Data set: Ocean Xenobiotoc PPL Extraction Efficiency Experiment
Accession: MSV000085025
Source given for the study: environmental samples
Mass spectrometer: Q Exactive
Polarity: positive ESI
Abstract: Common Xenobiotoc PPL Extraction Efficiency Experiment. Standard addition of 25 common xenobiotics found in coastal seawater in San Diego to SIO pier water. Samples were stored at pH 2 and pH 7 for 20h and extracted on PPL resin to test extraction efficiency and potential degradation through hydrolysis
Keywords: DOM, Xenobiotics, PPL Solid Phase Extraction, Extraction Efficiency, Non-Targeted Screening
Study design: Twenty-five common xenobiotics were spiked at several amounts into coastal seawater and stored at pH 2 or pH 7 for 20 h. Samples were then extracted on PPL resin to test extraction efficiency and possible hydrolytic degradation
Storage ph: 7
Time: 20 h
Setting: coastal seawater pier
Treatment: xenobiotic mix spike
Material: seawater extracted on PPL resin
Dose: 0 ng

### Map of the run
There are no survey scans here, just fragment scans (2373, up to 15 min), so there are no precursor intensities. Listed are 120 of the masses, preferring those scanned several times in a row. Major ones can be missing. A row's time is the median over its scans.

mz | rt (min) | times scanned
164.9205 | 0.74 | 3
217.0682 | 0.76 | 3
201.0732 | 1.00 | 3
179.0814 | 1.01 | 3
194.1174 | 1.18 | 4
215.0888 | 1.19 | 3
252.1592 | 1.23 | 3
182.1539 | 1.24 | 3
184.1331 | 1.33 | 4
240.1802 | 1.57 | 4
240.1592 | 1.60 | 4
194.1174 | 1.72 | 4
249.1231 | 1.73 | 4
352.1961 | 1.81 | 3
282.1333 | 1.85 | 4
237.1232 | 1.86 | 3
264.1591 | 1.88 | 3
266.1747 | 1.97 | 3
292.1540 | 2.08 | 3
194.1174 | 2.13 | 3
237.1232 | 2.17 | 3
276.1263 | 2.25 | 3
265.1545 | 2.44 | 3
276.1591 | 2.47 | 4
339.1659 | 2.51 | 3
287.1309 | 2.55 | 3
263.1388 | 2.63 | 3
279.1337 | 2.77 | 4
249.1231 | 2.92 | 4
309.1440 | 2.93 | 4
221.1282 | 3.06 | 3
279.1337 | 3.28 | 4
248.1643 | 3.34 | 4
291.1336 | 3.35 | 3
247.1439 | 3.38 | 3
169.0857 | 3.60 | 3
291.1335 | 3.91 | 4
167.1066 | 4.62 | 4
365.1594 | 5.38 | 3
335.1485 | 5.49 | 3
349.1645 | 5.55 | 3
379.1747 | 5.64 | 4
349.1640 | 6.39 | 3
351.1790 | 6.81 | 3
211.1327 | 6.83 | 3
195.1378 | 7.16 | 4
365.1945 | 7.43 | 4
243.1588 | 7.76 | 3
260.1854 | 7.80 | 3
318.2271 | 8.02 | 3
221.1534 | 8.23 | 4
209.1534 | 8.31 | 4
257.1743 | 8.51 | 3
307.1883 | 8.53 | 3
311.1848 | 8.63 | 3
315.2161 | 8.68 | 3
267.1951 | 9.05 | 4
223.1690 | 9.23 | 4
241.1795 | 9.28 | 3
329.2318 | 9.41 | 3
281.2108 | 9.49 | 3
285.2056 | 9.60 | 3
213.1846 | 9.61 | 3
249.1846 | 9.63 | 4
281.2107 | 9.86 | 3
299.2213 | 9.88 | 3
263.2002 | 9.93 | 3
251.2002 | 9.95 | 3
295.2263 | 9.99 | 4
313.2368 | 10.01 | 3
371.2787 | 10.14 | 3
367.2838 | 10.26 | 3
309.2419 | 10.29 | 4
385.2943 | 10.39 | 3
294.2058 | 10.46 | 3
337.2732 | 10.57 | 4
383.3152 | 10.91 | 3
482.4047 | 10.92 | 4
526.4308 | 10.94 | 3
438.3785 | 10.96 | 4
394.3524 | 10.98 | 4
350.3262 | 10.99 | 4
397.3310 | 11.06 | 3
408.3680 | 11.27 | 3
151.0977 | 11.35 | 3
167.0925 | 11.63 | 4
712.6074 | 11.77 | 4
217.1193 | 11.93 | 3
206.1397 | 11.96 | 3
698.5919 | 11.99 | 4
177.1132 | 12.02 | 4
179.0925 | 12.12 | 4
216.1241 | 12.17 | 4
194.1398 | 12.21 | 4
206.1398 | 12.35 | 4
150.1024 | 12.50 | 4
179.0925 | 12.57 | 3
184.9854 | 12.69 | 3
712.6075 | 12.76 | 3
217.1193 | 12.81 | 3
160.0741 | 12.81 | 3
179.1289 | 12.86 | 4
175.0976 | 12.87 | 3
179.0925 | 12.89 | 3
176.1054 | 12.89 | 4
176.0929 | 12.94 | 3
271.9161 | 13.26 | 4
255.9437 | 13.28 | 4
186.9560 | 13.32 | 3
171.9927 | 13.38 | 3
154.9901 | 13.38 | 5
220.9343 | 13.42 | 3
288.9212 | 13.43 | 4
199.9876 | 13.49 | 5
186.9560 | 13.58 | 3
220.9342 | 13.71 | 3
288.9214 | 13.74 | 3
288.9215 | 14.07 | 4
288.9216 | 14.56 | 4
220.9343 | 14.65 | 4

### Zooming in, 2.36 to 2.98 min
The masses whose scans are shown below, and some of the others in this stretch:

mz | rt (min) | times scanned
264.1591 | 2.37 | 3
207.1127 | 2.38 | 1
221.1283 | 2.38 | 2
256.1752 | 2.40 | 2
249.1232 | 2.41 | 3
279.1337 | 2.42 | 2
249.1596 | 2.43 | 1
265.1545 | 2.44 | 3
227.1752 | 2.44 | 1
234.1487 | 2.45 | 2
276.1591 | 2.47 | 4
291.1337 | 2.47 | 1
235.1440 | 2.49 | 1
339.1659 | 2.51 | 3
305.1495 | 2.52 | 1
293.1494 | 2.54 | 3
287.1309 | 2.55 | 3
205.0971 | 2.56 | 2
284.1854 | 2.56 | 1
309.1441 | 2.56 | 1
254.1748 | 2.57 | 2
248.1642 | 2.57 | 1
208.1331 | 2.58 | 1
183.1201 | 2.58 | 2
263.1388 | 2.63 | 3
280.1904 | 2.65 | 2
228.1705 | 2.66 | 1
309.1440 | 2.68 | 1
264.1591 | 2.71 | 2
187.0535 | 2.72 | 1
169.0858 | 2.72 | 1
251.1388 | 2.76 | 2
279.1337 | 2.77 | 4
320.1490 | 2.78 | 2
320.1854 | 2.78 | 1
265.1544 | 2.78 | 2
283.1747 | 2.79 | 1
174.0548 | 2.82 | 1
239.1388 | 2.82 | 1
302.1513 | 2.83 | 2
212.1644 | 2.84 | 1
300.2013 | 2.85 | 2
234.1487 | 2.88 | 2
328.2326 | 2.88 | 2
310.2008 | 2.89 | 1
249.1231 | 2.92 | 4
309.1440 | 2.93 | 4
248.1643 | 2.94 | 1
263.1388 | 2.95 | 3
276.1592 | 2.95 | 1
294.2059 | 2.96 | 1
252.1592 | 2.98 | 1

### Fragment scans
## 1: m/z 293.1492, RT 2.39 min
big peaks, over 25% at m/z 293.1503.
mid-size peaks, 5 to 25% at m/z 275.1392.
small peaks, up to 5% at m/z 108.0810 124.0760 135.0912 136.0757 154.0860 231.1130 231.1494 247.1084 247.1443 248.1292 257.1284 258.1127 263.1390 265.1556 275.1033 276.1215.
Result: Likely formula C15H20N2O4 ([M+H]+, ion C15H21N2O4+).
Assigned peaks: 293.1503 = precursor; 275.1392 = C15H19N2O3+ loss of H2O; 265.1556 = C14H21N2O3+ loss of CO; 263.1390 = C14H19N2O3+ loss of CH2O; 258.1127 = C15H16NO3+ loss of H2O + NH3; 257.1284 = C15H17N2O2+ loss of 2 H2O; 248.1292 = C14H18NO3+ loss of CH3NO; 247.1443 = C14H19N2O2+ loss of CH2O2; 247.1084 = C13H15N2O3+ loss of C2H6O; 231.1494 = C14H19N2O+ loss of CH2O3; 231.1130 = C13H15N2O2+ loss of C2H6O2; 154.0860 = C8H12NO2+; 136.0757 = C8H10NO+; 135.0912 = C8H11N2+; 124.0760 = C7H10NO+; 108.0810 = C7H10N+

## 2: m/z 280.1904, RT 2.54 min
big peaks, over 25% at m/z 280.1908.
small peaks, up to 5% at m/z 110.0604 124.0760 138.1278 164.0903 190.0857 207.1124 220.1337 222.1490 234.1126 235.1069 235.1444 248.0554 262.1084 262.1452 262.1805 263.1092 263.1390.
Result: Likely formula C16H25NO3 ([M+H]+, ion C16H26NO3+).

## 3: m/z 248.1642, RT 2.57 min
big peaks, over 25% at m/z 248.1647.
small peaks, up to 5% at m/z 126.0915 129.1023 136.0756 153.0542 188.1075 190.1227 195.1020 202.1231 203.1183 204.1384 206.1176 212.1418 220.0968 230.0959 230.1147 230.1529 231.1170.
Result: Best ion formula, uncertain: C15H22NO2+.

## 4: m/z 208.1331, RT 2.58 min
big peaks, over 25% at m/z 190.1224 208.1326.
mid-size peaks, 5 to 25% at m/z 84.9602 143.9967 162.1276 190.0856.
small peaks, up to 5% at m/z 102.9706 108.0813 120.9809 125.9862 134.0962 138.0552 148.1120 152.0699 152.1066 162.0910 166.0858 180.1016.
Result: Best ion formula, uncertain: C12H18NO2+.
Assigned peaks: 208.1326 = precursor; 190.1224 = C12H16NO+ loss of H2O; 180.1016 = C10H14NO2+ loss of C2H4; 166.0858 = C9H12NO2+ loss of C3H6; 162.1276 = C11H16N+ loss of CH2O2; 162.0910 = C10H12NO+ loss of C2H6O; 152.1066 = C9H14NO+ loss of C3H4O; 148.1120 = C10H14N+ loss of C2H4O2; 138.0552 = C7H8NO2+ loss of C5H10; 134.0962 = C9H12N+ loss of C3H6O2; 108.0813 = C7H10N+

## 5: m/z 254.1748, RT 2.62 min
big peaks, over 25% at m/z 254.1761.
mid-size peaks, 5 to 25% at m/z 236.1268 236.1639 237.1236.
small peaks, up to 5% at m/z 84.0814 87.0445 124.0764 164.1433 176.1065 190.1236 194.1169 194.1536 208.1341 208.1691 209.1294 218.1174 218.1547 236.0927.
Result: Likely formula C14H23NO3 ([M+H]+, ion C14H24NO3+). This scan alone may not settle the call.
Assigned peaks: 254.1761 = precursor; 218.1547 = C14H20NO+ loss of 2 H2O; 208.1341 = C12H18NO2+ loss of C2H6O; 194.1536 = C12H20NO+ loss of C2H4O2; 190.1236 = C12H16NO+; 176.1065 = C11H14NO+; 164.1433 = C11H18N+ loss of C3H6O3; 124.0764 = C7H10NO+; 87.0445 = C4H7O2+; 84.0814 = C5H10N+
Chance of each structure for C14H23NO3 [M+H]+: tert-butyl 2-formyl-7-azaspiro[3.5]nonane-7-carboxylate, CC(C)(C)OC(=O)N1CCC2(CC1)CC(C=O)C2: 0.38; CC(C)(C)OC(=O)N1CCCC(C(=O)C2CC2)C1: 0.10; CC(C)(C)OC(=O)N1CCCC2(C=O)CCCC12: 0.03; something else: 0.49

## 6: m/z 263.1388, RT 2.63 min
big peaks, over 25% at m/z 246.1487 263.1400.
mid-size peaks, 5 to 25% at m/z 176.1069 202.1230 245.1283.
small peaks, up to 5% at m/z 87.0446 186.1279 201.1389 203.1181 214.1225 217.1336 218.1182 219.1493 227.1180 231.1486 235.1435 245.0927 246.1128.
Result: The ion is C14H19N2O3+.
Assigned peaks: 263.1400 = precursor; 246.1128 = C14H16NO3+ loss of NH3; 245.1283 = C14H17N2O2+ loss of H2O; 227.1180 = C14H15N2O+ loss of 2 H2O; 219.1493 = C13H19N2O+ loss of CO2; 218.1182 = C13H16NO2+ loss of CH3NO; 217.1336 = C13H17N2O+ loss of CH2O2; 203.1181 = C12H15N2O+ loss of C2H4O2; 202.1230 = C13H16NO+ loss of CH3NO2; 201.1389 = C13H17N2+ loss of CH2O3; 186.1279 = C13H16N+ loss of CH3NO3; 176.1069 = C11H14NO+ loss of C3H5NO2; 87.0446 = C4H7O2+

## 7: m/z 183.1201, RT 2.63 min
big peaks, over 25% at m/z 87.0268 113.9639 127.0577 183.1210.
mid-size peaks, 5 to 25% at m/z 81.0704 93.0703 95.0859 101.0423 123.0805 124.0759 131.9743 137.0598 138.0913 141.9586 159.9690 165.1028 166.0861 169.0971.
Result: Best ion formula, uncertain: C11H19S+.

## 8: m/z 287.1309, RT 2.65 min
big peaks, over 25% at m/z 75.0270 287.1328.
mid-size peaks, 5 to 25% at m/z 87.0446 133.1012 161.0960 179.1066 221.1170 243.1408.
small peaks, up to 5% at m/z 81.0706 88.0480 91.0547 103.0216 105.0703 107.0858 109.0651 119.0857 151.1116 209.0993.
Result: Best ion formula, uncertain: C14H23O4S+.
Assigned peaks: 287.1328 = precursor; 221.1170 = C13H17O3+; 209.0993 = C12H17OS+ loss of C2H6O3; 179.1066 = C11H15O2+; 161.0960 = C11H13O+; 151.1116 = C10H15O+; 119.0857 = C9H11+; 109.0651 = C7H9O+; 107.0858 = C8H11+; 105.0703 = C8H9+; 103.0216 = C4H7OS+; 91.0547 = C7H7+; 87.0446 = C4H7O2+; 81.0706 = C6H9+; 75.0270 = C3H7S+

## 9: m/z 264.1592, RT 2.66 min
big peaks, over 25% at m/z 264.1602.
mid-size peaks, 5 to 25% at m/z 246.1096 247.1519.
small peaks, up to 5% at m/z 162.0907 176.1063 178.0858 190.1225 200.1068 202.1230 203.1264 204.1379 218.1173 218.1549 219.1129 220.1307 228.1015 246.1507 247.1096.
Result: Likely formula C15H21NO3 ([M+H]+, ion C15H22NO3+).

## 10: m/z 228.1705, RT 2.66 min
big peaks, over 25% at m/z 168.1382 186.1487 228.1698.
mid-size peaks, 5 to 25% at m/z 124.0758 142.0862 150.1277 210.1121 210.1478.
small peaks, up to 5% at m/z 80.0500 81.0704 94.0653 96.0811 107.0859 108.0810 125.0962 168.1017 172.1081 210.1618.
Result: Best ion formula, uncertain: C11H22N3O2+.
Assigned peaks: 228.1698 = precursor; 186.1487 = C10H20NO2+ loss of CH2N2; 168.1382 = C10H18NO+ loss of CH4N2O; 168.1017 = C9H14NO2+ loss of C2H8N2; 150.1277 = C10H16N+ loss of CH6N2O2; 142.0862 = C7H12NO2+ loss of C4H10N2; 124.0758 = C7H10NO+; 107.0859 = C8H11+; 81.0704 = C6H9+

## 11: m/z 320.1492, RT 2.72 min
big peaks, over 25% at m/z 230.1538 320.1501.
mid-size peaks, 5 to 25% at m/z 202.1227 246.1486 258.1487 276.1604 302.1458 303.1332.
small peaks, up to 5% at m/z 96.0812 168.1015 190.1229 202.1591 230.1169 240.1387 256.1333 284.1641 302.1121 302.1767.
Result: Likely formula C17H21NO5 ([M+H]+, ion C17H22NO5+).
Assigned peaks: 320.1501 = precursor; 276.1604 = C16H22NO3+ loss of CO2; 258.1487 = C16H20NO2+ loss of CH2O3; 256.1333 = C16H18NO2+ loss of CH2O2 + H2O; 246.1486 = C15H20NO2+ loss of C2H2O3; 240.1387 = C16H18NO+ loss of CH4O4; 230.1538 = C15H20NO+ loss of C2H2O4; 202.1591 = C14H20N+; 202.1227 = C13H16NO+; 190.1229 = C12H16NO+; 168.1015 = C9H14NO2+; 96.0812 = C6H10N+

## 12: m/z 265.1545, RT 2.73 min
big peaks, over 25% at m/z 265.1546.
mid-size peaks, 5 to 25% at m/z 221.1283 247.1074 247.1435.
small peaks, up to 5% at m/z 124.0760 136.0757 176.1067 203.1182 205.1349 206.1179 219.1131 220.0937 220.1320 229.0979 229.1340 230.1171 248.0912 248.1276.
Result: The ion is C14H21N2O3+.

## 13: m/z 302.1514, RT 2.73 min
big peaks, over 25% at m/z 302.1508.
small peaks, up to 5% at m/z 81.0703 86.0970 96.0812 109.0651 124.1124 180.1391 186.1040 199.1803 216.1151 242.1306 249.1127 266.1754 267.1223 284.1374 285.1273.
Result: Best ion formula, uncertain: C15H25ClNO3+.
Assigned peaks: 302.1508 = precursor; 266.1754 = C15H24NO3+ loss of HCl; 242.1306 = C13H21ClNO+ loss of C2H4O2; 216.1151 = C11H19ClNO+ loss of C4H6O2; 186.1040 = C10H17ClN+; 180.1391 = C11H18NO+; 124.1124 = C8H14N+; 109.0651 = C7H9O+; 96.0812 = C6H10N+; 86.0970 = C5H12N+; 81.0703 = C6H9+

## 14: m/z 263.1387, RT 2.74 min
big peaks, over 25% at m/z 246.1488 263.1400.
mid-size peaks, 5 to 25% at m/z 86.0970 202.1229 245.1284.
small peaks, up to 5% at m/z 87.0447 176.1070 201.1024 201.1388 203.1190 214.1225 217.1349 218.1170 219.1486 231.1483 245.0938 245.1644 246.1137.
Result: The ion is C14H19N2O3+.
Assigned peaks: 263.1400 = precursor; 246.1137 = C14H16NO3+ loss of NH3; 245.1284 = C14H17N2O2+ loss of H2O; 217.1349 = C13H17N2O+ loss of CH2O2; 203.1190 = C12H15N2O+ loss of C2H4O2; 202.1229 = C13H16NO+ loss of CH3NO2; 201.1388 = C13H17N2+ loss of CH2O3; 201.1024 = C12H13N2O+ loss of C2H6O2; 176.1070 = C11H14NO+ loss of C3H5NO2; 87.0447 = C4H7O2+; 86.0970 = C5H12N+

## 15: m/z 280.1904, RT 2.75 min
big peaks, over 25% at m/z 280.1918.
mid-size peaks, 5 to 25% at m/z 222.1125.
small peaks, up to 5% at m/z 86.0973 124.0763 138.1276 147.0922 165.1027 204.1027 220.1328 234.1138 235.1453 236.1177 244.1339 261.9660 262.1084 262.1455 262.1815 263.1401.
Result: The ion is C16H26NO3+. This scan alone may not settle the call.

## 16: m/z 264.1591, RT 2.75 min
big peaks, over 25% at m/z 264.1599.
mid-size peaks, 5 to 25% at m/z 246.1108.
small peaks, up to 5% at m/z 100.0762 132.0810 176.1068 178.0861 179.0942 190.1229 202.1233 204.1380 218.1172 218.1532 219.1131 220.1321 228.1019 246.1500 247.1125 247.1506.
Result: The ion is C15H22NO3+.
Assigned peaks: 264.1599 = precursor; 246.1500 = C15H20NO2+ loss of H2O; 218.1172 = C13H16NO2+ loss of C2H6O; 204.1380 = C13H18NO+ loss of C2H4O2; 202.1233 = C13H16NO+ loss of C2H6O2; 190.1229 = C12H16NO+ loss of C3H6O2; 179.0942 = C10H13NO2+•; 178.0861 = C10H12NO2+ loss of C5H10O; 176.1068 = C11H14NO+ loss of C4H8O2; 132.0810 = C9H10N+; 100.0762 = C5H10NO+

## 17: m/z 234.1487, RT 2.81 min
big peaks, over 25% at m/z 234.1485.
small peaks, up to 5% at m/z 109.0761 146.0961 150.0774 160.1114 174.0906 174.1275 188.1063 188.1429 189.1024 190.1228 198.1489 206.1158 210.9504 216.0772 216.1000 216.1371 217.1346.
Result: Best ion formula, uncertain: C14H20NO2+.

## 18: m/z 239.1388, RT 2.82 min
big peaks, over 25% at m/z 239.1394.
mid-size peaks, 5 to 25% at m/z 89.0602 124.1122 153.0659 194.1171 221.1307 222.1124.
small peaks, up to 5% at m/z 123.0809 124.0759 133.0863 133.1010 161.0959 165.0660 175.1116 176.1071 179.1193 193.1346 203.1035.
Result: The ion is C12H19N2O3+.
Assigned peaks: 239.1394 = precursor; 222.1124 = C12H16NO3+ loss of NH3; 194.1171 = C11H16NO2+ loss of CH3NO; 193.1346 = C11H17N2O+ loss of CH2O2; 179.1193 = C10H15N2O+ loss of C2H4O2; 176.1071 = C11H14NO+ loss of CH5NO2; 165.0660 = C8H9N2O2+ loss of C4H10O; 161.0959 = C11H13O+ loss of CH6N2O2; 153.0659 = C7H9N2O2+ loss of C5H10O; 124.1122 = C8H14N+; 124.0759 = C7H10NO+; 123.0809 = C8H11O+

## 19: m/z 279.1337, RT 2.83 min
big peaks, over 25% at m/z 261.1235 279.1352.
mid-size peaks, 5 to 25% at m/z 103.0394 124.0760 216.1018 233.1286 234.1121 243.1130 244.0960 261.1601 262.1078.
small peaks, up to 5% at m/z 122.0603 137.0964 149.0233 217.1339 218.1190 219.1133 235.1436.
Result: Best ion formula, uncertain: C14H19N2O4+.
Assigned peaks: 279.1352 = precursor; 262.1078 = C14H16NO4+ loss of NH3; 261.1235 = C14H17N2O3+ loss of H2O; 243.1130 = C14H15N2O2+ loss of 2 H2O; 234.1121 = C13H16NO3+ loss of CH3NO; 233.1286 = C13H17N2O2+ loss of CH2O2; 219.1133 = C12H15N2O2+ loss of C2H4O2; 218.1190 = C13H16NO2+ loss of CH3NO2; 217.1339 = C13H17N2O+ loss of CH2O3; 216.1018 = C13H14NO2+ loss of CH5NO2; 149.0233 = C8H5O3+; 137.0964 = C9H13O+; 124.0760 = C7H10NO+; 122.0603 = C7H8NO+; 103.0394 = C4H7O3+

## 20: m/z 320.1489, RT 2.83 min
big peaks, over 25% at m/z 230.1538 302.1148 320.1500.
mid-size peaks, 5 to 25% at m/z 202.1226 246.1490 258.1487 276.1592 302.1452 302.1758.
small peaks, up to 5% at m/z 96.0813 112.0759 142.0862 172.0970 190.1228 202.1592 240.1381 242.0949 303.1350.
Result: Likely formula C17H21NO5 ([M+H]+, ion C17H22NO5+).
Assigned peaks: 320.1500 = precursor; 302.1148 = C17H18O5+•; 276.1592 = C16H22NO3+ loss of CO2; 258.1487 = C16H20NO2+ loss of CH2O3; 246.1490 = C15H20NO2+ loss of C2H2O3; 240.1381 = C16H18NO+ loss of CH4O4; 230.1538 = C15H20NO+ loss of C2H2O4; 202.1592 = C14H20N+; 202.1226 = C13H16NO+; 190.1228 = C12H16NO+; 172.0970 = C8H14NO3+; 142.0862 = C7H12NO2+; 112.0759 = C6H10NO+; 96.0813 = C6H10N+

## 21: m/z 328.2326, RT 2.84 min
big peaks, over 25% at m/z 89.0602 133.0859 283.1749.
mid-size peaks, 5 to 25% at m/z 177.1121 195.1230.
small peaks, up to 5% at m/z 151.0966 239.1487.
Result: [M+NH4]+ of C14H30O7; best candidate, uncertain: CCOCCOCCOCCOCCOCCOCCO. Class: Organooxygen compounds.
Assigned peaks: 283.1749 = C12H27O7+ loss of C2H7N; 239.1487 = C10H23O6+ loss of C4H11NO; 195.1230 = C8H19O5+; 177.1121 = C8H17O4+; 89.0602 = C4H9O2+
Chance of each structure for C14H30O7 [M+NH4]+: CCOCCOCCOCCOCCOCCOCCO: 0.63; something else: 0.37

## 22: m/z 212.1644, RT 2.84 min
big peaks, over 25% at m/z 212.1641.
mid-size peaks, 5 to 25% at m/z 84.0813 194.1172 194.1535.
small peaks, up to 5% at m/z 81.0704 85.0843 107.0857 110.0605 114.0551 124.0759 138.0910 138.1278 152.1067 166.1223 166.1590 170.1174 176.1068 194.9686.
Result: Likely formula C12H21NO2 ([M+H]+, ion C12H22NO2+).
Assigned peaks: 212.1641 = precursor; 194.1535 = C12H20NO+ loss of H2O; 170.1174 = C9H16NO2+ loss of C3H6; 166.1590 = C11H20N+ loss of CH2O2; 166.1223 = C10H16NO+ loss of C2H6O; 152.1067 = C9H14NO+ loss of C3H8O; 138.1278 = C9H16N+ loss of C3H6O2; 138.0910 = C8H12NO+ loss of C4H10O; 124.0759 = C7H10NO+ loss of C5H12O; 114.0551 = C5H8NO2+ loss of C7H14; 110.0605 = C6H8NO+; 107.0857 = C8H11+; 84.0813 = C5H10N+; 81.0704 = C6H9+

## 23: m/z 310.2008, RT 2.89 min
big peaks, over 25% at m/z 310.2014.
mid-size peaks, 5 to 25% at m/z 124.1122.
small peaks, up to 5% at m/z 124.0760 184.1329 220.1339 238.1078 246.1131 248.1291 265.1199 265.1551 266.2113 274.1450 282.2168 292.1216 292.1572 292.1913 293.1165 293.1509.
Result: Best ion formula, uncertain: C17H28NO4+.
Assigned peaks: 310.2014 = precursor; 292.1913 = C17H26NO3+ loss of H2O; 266.2113 = C16H28NO2+ loss of CO2; 248.1291 = C14H18NO3+; 238.1078 = C12H16NO4+ loss of C5H12; 220.1339 = C13H18NO2+ loss of C4H10O2; 184.1329 = C10H18NO2+; 124.1122 = C8H14N+; 124.0760 = C7H10NO+

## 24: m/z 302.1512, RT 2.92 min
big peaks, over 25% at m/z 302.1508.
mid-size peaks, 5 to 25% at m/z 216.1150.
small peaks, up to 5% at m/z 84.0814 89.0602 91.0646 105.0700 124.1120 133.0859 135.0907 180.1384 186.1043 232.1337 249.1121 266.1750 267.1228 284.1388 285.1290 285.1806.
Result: Neutral losses: HCl to 266.1750. By mass alone: 124.1120 C8H14N+, 105.0700 C8H9+, 89.0602 C4H9O2+, 84.0814 C5H10N+. Often a marker: 89.0602 (polyethylene glycol unit); isomers are possible.

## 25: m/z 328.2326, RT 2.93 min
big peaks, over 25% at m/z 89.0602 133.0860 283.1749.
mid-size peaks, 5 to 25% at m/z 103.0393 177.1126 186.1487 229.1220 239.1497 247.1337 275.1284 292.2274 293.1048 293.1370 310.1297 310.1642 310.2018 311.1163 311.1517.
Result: Likely formula C14H30O7 ([M+NH4]+, ion C14H34NO7+). Class: Organooxygen compounds. This scan alone may not settle the call.
Assigned peaks: 283.1749 = C12H27O7+ loss of C2H7N; 239.1497 = C10H23O6+ loss of C4H11NO; 177.1126 = C8H17O4+; 103.0393 = C4H7O3+; 89.0602 = C4H9O2+

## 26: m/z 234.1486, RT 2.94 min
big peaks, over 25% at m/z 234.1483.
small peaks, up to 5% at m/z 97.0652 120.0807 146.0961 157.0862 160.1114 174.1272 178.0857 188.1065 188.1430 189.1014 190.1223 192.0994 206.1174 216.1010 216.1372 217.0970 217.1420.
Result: Best ion formula, uncertain: C14H20NO2+.
Assigned peaks: 234.1483 = precursor; 206.1174 = C12H16NO2+ loss of C2H4; 190.1223 = C12H16NO+ loss of C2H4O; 188.1430 = C13H18N+ loss of CH2O2; 188.1065 = C12H14NO+ loss of C2H6O; 178.0857 = C10H12NO2+ loss of C4H8; 174.1272 = C12H16N+ loss of C2H4O2; 146.0961 = C10H12N+ loss of C4H8O2; 120.0807 = C8H10N+; 97.0652 = C6H9O+

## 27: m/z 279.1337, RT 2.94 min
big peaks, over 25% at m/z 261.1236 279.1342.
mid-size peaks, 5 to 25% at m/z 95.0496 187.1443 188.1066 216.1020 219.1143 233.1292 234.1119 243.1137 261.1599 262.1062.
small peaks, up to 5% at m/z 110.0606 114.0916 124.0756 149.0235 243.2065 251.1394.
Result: Best ion formula, uncertain: C14H19N2O4+.
Assigned peaks: 279.1342 = precursor; 261.1236 = C14H17N2O3+ loss of H2O; 251.1394 = C13H19N2O3+ loss of CO; 243.1137 = C14H15N2O2+ loss of 2 H2O; 233.1292 = C13H17N2O2+ loss of CH2O2; 219.1143 = C12H15N2O2+ loss of C2H4O2; 216.1020 = C13H14NO2+ loss of CH5NO2; 188.1066 = C12H14NO+ loss of C2H5NO3; 149.0235 = C8H5O3+; 124.0756 = C7H10NO+; 114.0916 = C6H12NO+; 110.0606 = C6H8NO+; 95.0496 = C6H7O+

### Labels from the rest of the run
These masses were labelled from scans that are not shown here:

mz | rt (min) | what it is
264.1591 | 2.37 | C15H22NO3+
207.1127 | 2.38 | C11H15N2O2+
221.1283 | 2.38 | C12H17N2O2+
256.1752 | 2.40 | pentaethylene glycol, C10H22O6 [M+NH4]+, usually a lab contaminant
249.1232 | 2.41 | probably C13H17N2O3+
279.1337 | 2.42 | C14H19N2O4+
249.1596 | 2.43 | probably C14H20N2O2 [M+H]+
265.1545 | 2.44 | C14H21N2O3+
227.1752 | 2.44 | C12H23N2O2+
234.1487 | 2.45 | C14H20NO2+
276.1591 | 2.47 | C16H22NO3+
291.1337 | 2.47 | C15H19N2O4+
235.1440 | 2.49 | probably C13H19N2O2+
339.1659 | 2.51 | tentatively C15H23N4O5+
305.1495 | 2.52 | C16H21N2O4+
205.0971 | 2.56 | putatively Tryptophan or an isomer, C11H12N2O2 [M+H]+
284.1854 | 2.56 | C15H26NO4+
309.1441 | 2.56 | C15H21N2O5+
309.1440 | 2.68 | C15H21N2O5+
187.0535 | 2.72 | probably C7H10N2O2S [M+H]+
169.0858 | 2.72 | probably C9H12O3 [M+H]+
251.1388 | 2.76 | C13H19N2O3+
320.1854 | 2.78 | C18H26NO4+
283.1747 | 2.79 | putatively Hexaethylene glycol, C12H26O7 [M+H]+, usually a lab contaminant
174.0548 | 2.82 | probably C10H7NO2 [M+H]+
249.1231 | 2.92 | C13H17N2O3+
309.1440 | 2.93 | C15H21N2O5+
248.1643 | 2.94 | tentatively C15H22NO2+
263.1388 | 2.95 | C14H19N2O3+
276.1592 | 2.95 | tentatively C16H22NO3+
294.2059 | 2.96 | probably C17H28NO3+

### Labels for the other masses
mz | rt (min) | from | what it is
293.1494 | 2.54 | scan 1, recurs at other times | probably C15H20N2O4 [M+H]+ (perhaps background, or a peak's tail)
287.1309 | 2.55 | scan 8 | tentatively C14H23O4S+
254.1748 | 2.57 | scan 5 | probably C14H23NO3 [M+H]+
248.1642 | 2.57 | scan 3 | tentatively C15H22NO2+
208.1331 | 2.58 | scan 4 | tentatively C12H18NO2+
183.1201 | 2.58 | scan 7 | tentatively C11H19S+
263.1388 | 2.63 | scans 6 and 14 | C14H19N2O3+
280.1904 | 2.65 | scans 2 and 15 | probably C16H25NO3 [M+H]+
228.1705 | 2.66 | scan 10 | tentatively C11H22N3O2+
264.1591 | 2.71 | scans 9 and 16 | probably C15H21NO3 [M+H]+
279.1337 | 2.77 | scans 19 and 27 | tentatively C14H19N2O4+
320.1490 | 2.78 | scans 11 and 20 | probably C17H21NO5 [M+H]+
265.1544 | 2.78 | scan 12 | probably C14H21N2O3+
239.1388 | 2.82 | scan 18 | C12H19N2O3+
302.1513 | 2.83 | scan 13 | tentatively C15H25ClNO3+
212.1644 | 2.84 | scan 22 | probably C12H21NO2 [M+H]+
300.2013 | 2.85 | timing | probably [M+NH4]+ of the molecule that gives 283.1747 (putatively Hexaethylene glycol), usually a lab contaminant
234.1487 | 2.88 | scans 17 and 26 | tentatively C14H20NO2+
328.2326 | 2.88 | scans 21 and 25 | tentatively CCOCCOCCOCCOCCOCCOCCO, C14H30O7 [M+NH4]+, usually a lab contaminant
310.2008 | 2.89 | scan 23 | tentatively C17H28NO4+
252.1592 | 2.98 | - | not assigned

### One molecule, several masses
- At 2.79 min, 2 masses probably come from one molecule, putatively Hexaethylene glycol (C12H26O7), usually a lab contaminant: 283.1747 [M+H]+ and 300.2013 [M+NH4]+.